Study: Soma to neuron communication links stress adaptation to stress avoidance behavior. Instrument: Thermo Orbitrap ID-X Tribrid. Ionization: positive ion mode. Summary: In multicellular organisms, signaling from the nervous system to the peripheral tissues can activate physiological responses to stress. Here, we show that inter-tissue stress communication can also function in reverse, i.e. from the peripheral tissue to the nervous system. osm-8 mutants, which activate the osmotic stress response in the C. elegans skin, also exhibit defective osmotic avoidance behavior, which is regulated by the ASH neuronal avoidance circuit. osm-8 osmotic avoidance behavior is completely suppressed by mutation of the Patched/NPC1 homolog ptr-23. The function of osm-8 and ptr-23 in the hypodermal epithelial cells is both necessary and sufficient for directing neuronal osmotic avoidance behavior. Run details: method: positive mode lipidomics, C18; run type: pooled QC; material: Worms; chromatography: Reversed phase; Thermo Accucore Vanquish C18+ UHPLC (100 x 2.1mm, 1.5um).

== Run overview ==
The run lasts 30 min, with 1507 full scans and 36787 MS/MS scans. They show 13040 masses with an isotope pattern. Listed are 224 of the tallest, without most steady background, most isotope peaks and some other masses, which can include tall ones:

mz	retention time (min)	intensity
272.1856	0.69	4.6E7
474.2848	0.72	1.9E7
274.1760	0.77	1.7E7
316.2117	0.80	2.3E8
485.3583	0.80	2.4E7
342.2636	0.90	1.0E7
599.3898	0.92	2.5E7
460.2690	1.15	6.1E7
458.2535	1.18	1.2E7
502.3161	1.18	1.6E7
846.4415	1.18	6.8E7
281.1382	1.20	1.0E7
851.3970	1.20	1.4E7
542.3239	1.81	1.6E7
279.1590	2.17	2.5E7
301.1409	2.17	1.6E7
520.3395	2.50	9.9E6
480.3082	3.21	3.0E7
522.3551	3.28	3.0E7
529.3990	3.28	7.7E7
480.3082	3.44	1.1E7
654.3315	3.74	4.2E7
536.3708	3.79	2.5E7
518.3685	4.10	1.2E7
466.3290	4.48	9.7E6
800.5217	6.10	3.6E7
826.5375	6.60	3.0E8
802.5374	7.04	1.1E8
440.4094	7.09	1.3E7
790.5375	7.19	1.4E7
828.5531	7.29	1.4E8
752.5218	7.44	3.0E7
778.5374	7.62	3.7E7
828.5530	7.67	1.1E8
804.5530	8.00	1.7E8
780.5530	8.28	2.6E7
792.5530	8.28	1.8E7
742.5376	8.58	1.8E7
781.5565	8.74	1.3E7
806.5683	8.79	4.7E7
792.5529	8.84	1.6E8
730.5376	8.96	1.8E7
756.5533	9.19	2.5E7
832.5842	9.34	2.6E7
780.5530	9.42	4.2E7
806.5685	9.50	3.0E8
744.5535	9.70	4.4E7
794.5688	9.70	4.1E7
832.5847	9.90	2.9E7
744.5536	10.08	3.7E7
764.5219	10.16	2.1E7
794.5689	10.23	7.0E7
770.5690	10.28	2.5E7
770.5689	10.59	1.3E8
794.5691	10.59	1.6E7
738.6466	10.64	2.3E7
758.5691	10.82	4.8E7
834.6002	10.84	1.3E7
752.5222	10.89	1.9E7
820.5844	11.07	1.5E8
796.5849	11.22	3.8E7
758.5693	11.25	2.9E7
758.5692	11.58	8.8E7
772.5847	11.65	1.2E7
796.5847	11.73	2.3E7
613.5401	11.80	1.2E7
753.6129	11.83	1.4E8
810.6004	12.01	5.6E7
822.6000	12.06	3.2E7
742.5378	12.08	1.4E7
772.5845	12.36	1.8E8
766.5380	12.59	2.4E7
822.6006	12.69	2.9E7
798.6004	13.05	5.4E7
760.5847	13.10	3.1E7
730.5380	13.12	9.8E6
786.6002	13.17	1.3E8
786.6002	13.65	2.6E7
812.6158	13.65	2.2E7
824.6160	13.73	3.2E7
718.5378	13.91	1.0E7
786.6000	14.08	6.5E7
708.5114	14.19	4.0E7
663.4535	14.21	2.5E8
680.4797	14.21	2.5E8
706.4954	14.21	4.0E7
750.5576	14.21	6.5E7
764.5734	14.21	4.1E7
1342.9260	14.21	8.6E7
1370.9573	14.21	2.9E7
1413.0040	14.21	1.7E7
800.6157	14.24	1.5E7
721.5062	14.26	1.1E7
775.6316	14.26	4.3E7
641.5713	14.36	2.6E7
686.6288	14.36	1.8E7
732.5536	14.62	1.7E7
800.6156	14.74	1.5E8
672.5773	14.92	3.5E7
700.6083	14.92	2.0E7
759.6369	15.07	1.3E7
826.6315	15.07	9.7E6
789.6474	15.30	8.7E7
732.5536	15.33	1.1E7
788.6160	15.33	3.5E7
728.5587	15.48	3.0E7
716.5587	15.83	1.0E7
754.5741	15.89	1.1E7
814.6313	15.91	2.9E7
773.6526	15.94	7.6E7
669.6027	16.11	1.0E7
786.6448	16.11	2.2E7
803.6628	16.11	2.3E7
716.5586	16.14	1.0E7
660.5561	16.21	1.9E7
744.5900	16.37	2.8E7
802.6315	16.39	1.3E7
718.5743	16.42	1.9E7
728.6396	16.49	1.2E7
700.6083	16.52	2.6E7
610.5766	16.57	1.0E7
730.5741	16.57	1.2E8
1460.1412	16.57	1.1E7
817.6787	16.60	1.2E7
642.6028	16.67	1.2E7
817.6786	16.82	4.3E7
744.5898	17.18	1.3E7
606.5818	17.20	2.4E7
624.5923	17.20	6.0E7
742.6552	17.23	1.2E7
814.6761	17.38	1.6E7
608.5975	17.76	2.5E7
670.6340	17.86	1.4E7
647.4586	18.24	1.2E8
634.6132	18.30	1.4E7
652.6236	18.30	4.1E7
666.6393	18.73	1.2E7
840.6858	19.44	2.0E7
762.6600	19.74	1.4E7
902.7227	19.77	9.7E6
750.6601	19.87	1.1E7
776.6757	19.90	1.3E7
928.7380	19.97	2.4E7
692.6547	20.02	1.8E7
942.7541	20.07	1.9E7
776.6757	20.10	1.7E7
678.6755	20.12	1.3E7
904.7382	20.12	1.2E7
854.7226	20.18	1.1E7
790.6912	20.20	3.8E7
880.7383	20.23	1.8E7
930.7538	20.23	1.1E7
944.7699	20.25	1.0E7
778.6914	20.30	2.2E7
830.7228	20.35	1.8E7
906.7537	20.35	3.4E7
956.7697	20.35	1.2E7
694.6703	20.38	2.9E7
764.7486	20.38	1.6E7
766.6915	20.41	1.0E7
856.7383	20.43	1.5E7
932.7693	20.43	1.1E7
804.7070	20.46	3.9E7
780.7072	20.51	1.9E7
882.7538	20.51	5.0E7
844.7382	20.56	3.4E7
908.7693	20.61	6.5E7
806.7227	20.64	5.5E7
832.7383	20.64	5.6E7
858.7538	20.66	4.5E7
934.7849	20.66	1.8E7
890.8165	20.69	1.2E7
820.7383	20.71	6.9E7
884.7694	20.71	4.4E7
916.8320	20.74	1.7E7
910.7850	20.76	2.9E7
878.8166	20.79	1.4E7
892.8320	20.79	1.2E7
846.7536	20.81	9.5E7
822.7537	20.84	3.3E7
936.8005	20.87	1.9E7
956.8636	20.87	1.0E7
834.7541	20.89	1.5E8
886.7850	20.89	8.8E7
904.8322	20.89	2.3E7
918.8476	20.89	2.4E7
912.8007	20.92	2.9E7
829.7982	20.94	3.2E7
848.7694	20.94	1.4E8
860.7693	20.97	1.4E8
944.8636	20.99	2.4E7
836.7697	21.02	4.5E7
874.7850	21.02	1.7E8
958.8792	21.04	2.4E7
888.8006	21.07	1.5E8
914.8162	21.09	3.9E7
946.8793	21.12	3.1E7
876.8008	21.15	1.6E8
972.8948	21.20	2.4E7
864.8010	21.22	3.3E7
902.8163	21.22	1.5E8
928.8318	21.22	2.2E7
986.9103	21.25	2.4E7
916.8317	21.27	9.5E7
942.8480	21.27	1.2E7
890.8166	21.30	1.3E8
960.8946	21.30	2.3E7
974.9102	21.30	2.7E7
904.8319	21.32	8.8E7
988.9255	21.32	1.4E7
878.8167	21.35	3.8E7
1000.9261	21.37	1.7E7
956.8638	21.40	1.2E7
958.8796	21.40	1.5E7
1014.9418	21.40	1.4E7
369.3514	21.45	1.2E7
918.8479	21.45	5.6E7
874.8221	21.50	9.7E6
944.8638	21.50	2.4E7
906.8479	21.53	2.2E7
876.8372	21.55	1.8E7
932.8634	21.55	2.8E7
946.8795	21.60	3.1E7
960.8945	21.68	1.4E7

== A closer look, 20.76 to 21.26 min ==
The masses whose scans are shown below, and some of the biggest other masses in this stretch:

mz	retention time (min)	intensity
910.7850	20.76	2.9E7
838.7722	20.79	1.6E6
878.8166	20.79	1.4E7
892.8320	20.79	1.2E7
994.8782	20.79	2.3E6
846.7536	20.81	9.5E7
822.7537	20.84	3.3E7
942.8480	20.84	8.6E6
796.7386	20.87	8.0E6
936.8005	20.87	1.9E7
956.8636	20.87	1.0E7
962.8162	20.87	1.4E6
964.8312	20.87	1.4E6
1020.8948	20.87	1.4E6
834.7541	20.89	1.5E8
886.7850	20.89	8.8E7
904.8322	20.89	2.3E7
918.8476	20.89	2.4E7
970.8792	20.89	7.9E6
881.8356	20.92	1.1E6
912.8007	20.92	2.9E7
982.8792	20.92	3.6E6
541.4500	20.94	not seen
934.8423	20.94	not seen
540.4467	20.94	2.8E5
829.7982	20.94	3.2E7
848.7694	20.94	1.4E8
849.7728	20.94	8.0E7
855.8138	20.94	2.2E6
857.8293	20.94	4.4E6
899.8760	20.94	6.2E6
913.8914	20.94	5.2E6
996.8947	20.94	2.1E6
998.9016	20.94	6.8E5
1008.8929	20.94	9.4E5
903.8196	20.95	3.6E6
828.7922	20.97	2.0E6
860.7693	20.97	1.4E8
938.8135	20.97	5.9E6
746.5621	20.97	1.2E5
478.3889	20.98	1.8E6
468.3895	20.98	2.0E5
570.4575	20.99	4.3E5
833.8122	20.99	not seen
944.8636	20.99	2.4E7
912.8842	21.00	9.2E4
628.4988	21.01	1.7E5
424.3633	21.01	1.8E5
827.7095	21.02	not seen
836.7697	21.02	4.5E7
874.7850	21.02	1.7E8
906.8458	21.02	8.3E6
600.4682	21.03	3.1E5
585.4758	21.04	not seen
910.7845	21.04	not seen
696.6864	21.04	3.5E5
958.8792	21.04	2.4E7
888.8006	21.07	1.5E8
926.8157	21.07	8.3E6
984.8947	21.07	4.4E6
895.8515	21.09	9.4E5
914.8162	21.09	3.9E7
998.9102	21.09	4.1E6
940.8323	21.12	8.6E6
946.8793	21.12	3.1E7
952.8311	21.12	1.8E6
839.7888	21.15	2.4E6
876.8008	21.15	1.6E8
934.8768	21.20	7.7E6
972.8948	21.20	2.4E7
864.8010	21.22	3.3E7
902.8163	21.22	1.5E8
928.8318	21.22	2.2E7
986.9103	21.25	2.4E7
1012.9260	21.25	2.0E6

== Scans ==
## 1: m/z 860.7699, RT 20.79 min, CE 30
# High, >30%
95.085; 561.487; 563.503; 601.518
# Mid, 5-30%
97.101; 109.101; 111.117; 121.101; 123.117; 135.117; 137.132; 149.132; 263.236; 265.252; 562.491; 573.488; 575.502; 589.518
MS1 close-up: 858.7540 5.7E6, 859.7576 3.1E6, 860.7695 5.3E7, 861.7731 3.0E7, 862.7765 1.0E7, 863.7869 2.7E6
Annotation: Lipid: TG 51:3 (C54H98O6, [M+NH4]+). Only the total of carbons and double bonds is known.
Peak formulas, by exact mass:
  95.085 C7H11+
  97.101 C7H13+
  109.101 C8H13+
  111.117 C8H15+
  121.101 C9H13+
  123.117 C9H15+
  135.117 C10H15+
  137.132 C10H17+
  149.132 C11H17+
  263.236 C18H31O+
  265.252 C18H33O+
  561.487 C36H65O4+
  563.503 C36H67O4+
  573.488 C37H65O4+
  575.502 C37H67O4+
  589.518 C38H69O4+
  601.518 C39H69O4+

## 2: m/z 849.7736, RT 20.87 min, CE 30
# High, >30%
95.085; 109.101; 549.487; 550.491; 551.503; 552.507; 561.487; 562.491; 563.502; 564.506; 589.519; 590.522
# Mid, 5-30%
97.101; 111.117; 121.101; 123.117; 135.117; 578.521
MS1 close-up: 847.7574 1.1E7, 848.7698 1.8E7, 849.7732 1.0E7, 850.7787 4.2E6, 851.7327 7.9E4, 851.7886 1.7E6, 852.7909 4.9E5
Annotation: The ion is C53H102NO6+. Likely class: Glycerolipids. What was isolated is the M+1 isotope of that ion.

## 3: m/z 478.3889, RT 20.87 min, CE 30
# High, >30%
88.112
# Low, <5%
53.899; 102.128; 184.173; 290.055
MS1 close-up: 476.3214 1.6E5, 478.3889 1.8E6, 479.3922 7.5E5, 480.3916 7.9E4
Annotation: The ion is C29H52NO4+.
Peak formulas, by exact mass:
  88.112 C5H14N+

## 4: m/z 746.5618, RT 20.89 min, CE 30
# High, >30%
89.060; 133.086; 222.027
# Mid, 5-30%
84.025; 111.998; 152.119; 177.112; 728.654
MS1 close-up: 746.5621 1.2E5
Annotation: Tentative composition C37H80NO13+.
Peak formulas, by exact mass:
  89.060 C4H9O2+
  133.086 C6H13O3+
  177.112 C8H17O4+
Candidates for C37H76O13 [M+NH4]+, with the chance of each:
  CCCCCCCCCCCCCOCCOCCOCCOCCOCCOCCOCCOCCOCCOCCOCCOCCO 31%
  not listed 69%

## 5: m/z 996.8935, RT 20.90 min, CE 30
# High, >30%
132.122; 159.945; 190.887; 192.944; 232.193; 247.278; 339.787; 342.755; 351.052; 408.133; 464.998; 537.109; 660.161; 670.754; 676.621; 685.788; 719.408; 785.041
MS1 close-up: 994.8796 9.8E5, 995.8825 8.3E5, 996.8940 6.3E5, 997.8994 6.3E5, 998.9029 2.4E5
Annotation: Tentative composition C64H118NO6+. This scan alone may not settle the call. Some main peaks are unassigned, so the spectrum may be mixed.

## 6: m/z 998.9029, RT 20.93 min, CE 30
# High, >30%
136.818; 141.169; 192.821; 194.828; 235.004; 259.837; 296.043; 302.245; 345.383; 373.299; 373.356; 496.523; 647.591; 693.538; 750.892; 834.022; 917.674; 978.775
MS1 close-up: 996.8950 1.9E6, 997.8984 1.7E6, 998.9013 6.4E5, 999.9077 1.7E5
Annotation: Tentative composition C64H118NO6+. What was isolated is the M+2 isotope of that ion.

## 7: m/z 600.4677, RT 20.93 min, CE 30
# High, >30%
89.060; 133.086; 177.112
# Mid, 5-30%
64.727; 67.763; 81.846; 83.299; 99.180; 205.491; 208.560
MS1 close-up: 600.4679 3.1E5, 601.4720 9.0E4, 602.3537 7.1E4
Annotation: Likely Polidocanol, CCCCCCCCCCCCOCCOCCOCCOCCOCCOCCOCCOCCOCCO or a close isomer (C30H62O10, [M+NH4]+). Likely class: Organooxygen compounds.
Peak formulas, by exact mass:
  89.060 C4H9O2+
  133.086 C6H13O3+
  177.112 C8H17O4+

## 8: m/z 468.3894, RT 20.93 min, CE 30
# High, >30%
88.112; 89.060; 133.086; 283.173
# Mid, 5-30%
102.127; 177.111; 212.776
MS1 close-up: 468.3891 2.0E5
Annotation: The ion is C24H54NO7+. Likely class: Organooxygen compounds.

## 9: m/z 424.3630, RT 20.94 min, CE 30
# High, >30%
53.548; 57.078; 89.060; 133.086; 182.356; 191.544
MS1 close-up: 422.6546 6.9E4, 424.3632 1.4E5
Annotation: Likely Laureth-5, CCCCCCCCCCCCOCCOCCOCCOCCOCCO or a close isomer (C22H46O6, [M+NH4]+). Some main peaks are unassigned, so the spectrum may be mixed.

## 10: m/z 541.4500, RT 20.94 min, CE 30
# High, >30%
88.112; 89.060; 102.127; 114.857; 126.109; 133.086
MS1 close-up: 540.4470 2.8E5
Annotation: Tentative composition C28H62NO8+. What was isolated is the M+1 isotope of that ion.

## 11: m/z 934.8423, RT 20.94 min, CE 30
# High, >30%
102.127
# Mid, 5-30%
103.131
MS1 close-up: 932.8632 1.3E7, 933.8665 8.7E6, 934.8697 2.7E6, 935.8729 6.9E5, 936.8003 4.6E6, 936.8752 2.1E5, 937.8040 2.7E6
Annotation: Tentative composition C58H112NO7+. This ion alone may not settle the call.
Peak formulas, by exact mass:
  102.127 C6H16N+

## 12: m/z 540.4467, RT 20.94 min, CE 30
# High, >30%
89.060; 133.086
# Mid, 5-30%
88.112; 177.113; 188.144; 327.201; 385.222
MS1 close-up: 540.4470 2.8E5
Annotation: The ion is C28H62NO8+. Likely class: Organooxygen compounds.
Peak formulas, by exact mass:
  327.201 C14H31O8+

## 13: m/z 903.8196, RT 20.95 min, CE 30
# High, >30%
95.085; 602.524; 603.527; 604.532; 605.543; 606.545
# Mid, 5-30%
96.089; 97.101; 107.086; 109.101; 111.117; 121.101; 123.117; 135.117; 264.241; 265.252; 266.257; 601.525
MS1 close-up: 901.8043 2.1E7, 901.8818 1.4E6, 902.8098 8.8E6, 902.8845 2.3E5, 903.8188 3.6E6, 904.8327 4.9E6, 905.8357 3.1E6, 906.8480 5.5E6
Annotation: The ion is C57H108NO6+. What was isolated is the M+1 isotope of that ion.

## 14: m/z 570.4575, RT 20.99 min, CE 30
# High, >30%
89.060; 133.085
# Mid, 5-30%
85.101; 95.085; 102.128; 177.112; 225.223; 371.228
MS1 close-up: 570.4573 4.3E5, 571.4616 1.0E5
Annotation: Likely formula C29H60O9 ([M+NH4]+, ion C29H64NO9+). Likely class: Organooxygen compounds.
Peak formulas, by exact mass:
  85.101 C6H13+
  89.060 C4H9O2+
  95.085 C7H11+
  133.085 C6H13O3+
  177.112 C8H17O4+
Candidates for C29H60O9 [M+NH4]+, with the chance of each:
  CCCCCCCCCCCC(C)OCCOCCOCCOCCOCCOCCOCCOCCO 26%
  CCCCCCCCCCCCCOCCOCCOCCOCCOCCOCCOCCOCCO 14%
  CCCCCCCCCCC(CC)OCCOCCOCCOCCOCCOCCOCCOCCO (in silico) 4%
  CCCCCCC(CCCCCC)OCCOCCOCCOCCOCCOCCOCCOCCO (in silico) 3%
  not listed 53%

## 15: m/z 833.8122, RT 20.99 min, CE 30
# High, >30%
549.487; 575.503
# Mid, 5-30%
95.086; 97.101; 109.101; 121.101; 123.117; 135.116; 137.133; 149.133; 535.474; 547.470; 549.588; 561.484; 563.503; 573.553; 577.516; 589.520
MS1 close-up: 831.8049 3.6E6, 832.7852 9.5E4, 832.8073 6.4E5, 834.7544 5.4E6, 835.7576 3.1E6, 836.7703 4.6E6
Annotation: Small ions: 135.116 C10H15+, 123.117 C9H15+, 109.101 C8H13+, 97.101 C7H13+, 95.086 C7H11+. Formula: undetermined. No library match.

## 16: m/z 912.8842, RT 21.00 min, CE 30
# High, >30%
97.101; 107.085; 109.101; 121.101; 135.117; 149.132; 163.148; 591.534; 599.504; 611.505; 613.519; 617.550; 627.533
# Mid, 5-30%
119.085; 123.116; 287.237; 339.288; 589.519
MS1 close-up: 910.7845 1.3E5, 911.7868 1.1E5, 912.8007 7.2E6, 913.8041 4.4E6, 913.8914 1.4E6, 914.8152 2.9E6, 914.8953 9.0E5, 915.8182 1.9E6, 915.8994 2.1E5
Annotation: Small ions: 163.148 C12H19+, 149.132 C11H17+, 135.117 C10H15+, 123.116 C9H15+, 121.101 C9H13+, 119.085 C9H11+, 109.101 C8H13+, 107.085 C8H11+, 97.101 C7H13+. Formula: undetermined. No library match. The spectrum may be mixed.

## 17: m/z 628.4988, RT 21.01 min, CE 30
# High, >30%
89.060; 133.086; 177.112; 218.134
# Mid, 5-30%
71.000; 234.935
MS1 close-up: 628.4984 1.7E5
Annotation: The ion is C32H70NO10+. Likely class: Organooxygen compounds.
Peak formulas, by exact mass:
  89.060 C4H9O2+
  133.086 C6H13O3+
  177.112 C8H17O4+

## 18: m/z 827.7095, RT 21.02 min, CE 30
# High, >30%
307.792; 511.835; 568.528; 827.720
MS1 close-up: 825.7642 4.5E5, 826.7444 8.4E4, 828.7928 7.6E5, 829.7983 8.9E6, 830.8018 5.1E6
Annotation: The ion is C51H96NaO6+. This ion alone may not settle the call. Some main peaks are unassigned, so the spectrum may be mixed.

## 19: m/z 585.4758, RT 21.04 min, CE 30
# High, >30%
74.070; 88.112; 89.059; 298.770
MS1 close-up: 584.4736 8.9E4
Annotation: Tentative composition C30H66NO9+. What was isolated is the M+1 isotope of that ion.

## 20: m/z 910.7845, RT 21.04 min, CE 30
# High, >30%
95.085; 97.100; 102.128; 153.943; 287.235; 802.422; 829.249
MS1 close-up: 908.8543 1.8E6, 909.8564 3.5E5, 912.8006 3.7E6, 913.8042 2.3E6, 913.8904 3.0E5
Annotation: The ion is C56H105NNaO6+. This ion alone may not settle the call.
Peak formulas, by exact mass:
  95.085 C7H11+
  97.100 C7H13+
  102.128 C6H16N+

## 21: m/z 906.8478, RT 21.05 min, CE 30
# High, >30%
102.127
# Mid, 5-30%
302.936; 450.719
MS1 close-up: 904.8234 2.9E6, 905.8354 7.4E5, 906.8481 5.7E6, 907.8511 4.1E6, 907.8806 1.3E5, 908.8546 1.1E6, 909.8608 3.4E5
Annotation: The ion is C57H112NO6+.

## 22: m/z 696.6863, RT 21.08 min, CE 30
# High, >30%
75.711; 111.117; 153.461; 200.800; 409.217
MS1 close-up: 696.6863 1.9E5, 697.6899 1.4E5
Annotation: Tentative composition C44H90NO4+.

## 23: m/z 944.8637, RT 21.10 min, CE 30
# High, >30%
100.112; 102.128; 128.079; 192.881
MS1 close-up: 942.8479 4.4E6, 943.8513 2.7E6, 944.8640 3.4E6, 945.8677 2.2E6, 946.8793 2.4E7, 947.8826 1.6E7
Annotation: The ion is C60H114NO6+. Likely class: Glycerolipids.

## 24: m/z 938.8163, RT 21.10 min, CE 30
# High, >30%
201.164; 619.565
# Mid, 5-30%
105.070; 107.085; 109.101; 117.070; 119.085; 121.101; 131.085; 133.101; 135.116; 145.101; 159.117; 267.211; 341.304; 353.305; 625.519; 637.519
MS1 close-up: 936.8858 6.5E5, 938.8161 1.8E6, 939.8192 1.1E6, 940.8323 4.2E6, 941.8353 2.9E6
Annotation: Likely formula C60H104O6 ([M+NH4]+, ion C60H108NO6+). Likely class: Glycerolipids.
Peak formulas, by exact mass:
  105.070 C8H9+
  107.085 C8H11+
  109.101 C8H13+
  117.070 C9H9+
  119.085 C9H11+
  121.101 C9H13+
  131.085 C10H11+
  133.101 C10H13+
  135.116 C10H15+
  145.101 C11H13+
  159.117 C12H15+
  201.164 C15H21+
  341.304 C21H41O3+
  353.305 C22H41O3+
  619.565 C40H75O4+
  625.519 C41H69O4+
  637.519 C42H69O4+

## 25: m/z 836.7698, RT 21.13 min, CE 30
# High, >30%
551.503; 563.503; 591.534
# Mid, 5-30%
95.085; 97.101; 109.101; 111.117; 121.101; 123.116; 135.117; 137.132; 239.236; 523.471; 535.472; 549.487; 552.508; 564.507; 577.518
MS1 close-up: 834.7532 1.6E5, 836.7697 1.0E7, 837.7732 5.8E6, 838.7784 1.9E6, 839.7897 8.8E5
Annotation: triacylglycerol; TG 49:1; C52H98O6; [M+NH4]+. Only the total of carbons and double bonds is known.
Peak formulas, by exact mass:
  95.085 C7H11+
  97.101 C7H13+
  109.101 C8H13+
  111.117 C8H15+
  121.101 C9H13+
  123.116 C9H15+
  135.117 C10H15+
  137.132 C10H17+
  239.236 C16H31O+
  523.471 C33H63O4+
  535.472 C34H63O4+
  549.487 C35H65O4+
  551.503 C35H67O4+
  563.503 C36H67O4+
  577.518 C37H69O4+
  591.534 C38H71O4+

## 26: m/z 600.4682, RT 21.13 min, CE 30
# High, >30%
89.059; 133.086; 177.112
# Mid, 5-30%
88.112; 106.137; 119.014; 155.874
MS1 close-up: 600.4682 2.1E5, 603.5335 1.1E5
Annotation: The ion is C30H66NO10+. Likely class: Organooxygen compounds.
Peak formulas, by exact mass:
  89.059 C4H9O2+
  133.086 C6H13O3+
  177.112 C8H17O4+

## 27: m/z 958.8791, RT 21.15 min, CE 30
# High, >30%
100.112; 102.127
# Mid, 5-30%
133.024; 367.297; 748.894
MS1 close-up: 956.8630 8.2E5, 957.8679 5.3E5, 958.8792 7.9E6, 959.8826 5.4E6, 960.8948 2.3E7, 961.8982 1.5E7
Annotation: The ion is C61H116NO6+.

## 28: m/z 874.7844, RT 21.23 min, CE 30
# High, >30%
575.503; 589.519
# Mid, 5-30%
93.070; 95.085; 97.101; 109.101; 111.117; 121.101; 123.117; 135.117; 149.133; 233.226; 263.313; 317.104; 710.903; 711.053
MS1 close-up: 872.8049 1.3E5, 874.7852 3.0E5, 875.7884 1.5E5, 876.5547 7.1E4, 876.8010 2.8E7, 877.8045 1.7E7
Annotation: Lipid: TG 52:3 (C55H100O6, [M+NH4]+).
Peak formulas, by exact mass:
  93.070 C7H9+
  95.085 C7H11+
  97.101 C7H13+
  109.101 C8H13+
  111.117 C8H15+
  121.101 C9H13+
  123.117 C9H15+
  135.117 C10H15+
  149.133 C11H17+
  233.226 C17H29+
  575.503 C37H67O4+
  589.519 C38H69O4+

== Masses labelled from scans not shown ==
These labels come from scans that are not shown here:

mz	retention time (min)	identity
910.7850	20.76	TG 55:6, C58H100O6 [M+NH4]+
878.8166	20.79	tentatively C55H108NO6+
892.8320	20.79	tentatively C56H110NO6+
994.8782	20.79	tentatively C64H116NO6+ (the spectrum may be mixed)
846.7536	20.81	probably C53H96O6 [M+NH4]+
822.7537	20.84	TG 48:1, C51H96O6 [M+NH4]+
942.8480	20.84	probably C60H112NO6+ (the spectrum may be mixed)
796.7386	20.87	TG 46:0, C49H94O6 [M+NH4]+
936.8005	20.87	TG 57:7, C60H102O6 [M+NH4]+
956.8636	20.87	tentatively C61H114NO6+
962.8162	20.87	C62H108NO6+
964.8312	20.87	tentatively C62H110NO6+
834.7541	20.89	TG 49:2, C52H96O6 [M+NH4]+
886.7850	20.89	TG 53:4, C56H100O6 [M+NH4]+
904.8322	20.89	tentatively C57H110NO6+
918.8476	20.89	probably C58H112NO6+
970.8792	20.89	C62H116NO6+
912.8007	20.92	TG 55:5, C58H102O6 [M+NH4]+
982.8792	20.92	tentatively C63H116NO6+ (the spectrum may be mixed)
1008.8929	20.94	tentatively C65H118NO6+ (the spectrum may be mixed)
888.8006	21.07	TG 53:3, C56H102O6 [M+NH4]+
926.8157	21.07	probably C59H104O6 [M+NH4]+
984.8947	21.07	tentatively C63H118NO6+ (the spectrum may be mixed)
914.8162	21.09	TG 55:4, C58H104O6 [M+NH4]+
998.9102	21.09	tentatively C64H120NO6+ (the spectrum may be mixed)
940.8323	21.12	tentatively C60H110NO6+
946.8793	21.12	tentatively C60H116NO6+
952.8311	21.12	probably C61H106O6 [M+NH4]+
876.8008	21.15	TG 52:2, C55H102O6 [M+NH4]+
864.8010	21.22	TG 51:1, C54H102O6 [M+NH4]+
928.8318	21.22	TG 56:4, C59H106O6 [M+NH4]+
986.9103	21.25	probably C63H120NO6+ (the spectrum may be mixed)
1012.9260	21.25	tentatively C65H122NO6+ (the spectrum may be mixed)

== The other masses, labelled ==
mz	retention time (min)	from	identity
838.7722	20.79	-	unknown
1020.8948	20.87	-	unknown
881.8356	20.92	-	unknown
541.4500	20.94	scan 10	perhaps an isotope peak of C28H62NO8+ (not in the survey scan, so doubtful)
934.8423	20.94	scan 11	tentatively C58H112NO7+ (not in the survey scan, so doubtful)
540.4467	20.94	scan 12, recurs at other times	C28H62NO8+ (perhaps background, or a peak's tail)
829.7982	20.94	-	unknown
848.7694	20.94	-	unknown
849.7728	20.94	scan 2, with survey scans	probably an isotope peak of 848.7694
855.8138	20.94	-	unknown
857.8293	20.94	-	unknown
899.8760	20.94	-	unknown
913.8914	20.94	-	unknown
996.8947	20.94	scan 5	tentatively C64H118NO6+ (the spectrum may be mixed)
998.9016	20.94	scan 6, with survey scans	probably an isotope peak of 996.8947
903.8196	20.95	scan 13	perhaps an isotope peak of C57H108NO6+
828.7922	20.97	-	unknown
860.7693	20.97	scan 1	TG 51:3, C54H98O6 [M+NH4]+
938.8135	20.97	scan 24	probably C60H104O6 [M+NH4]+
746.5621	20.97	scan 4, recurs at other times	tentatively C37H80NO13+ (perhaps background, or a peak's tail)
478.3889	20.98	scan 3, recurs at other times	C29H52NO4+ (perhaps background, or a peak's tail)
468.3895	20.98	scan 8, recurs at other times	C24H54NO7+ (perhaps background, or a peak's tail)
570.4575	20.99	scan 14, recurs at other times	probably C29H60O9 [M+NH4]+ (perhaps background, or a peak's tail)
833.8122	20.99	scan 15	unknown
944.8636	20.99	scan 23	C60H114NO6+
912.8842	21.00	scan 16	unknown
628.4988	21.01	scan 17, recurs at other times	C32H70NO10+ (perhaps background, or a peak's tail)
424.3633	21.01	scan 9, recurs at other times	likely Laureth-5 or an isomer, C22H46O6 [M+NH4]+ (the spectrum may be mixed), usually a lab contaminant (perhaps background, or a peak's tail)
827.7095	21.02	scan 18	probably C51H96NaO6+ (the spectrum may be mixed) (not in the survey scan, so doubtful)
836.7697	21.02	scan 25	TG 49:1, C52H98O6 [M+NH4]+
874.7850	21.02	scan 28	TG 52:3, C55H100O6 [M+NH4]+
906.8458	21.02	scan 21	C57H112NO6+
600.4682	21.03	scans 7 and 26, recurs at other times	likely Polidocanol or an isomer, C30H62O10 [M+NH4]+, usually a lab contaminant (perhaps background, or a peak's tail)
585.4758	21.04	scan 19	perhaps an isotope peak of C30H66NO9+ (not in the survey scan, so doubtful)
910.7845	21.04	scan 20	probably C56H105NNaO6+ (not in the survey scan, so doubtful)
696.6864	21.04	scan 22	tentatively C44H90NO4+
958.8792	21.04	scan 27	C61H116NO6+
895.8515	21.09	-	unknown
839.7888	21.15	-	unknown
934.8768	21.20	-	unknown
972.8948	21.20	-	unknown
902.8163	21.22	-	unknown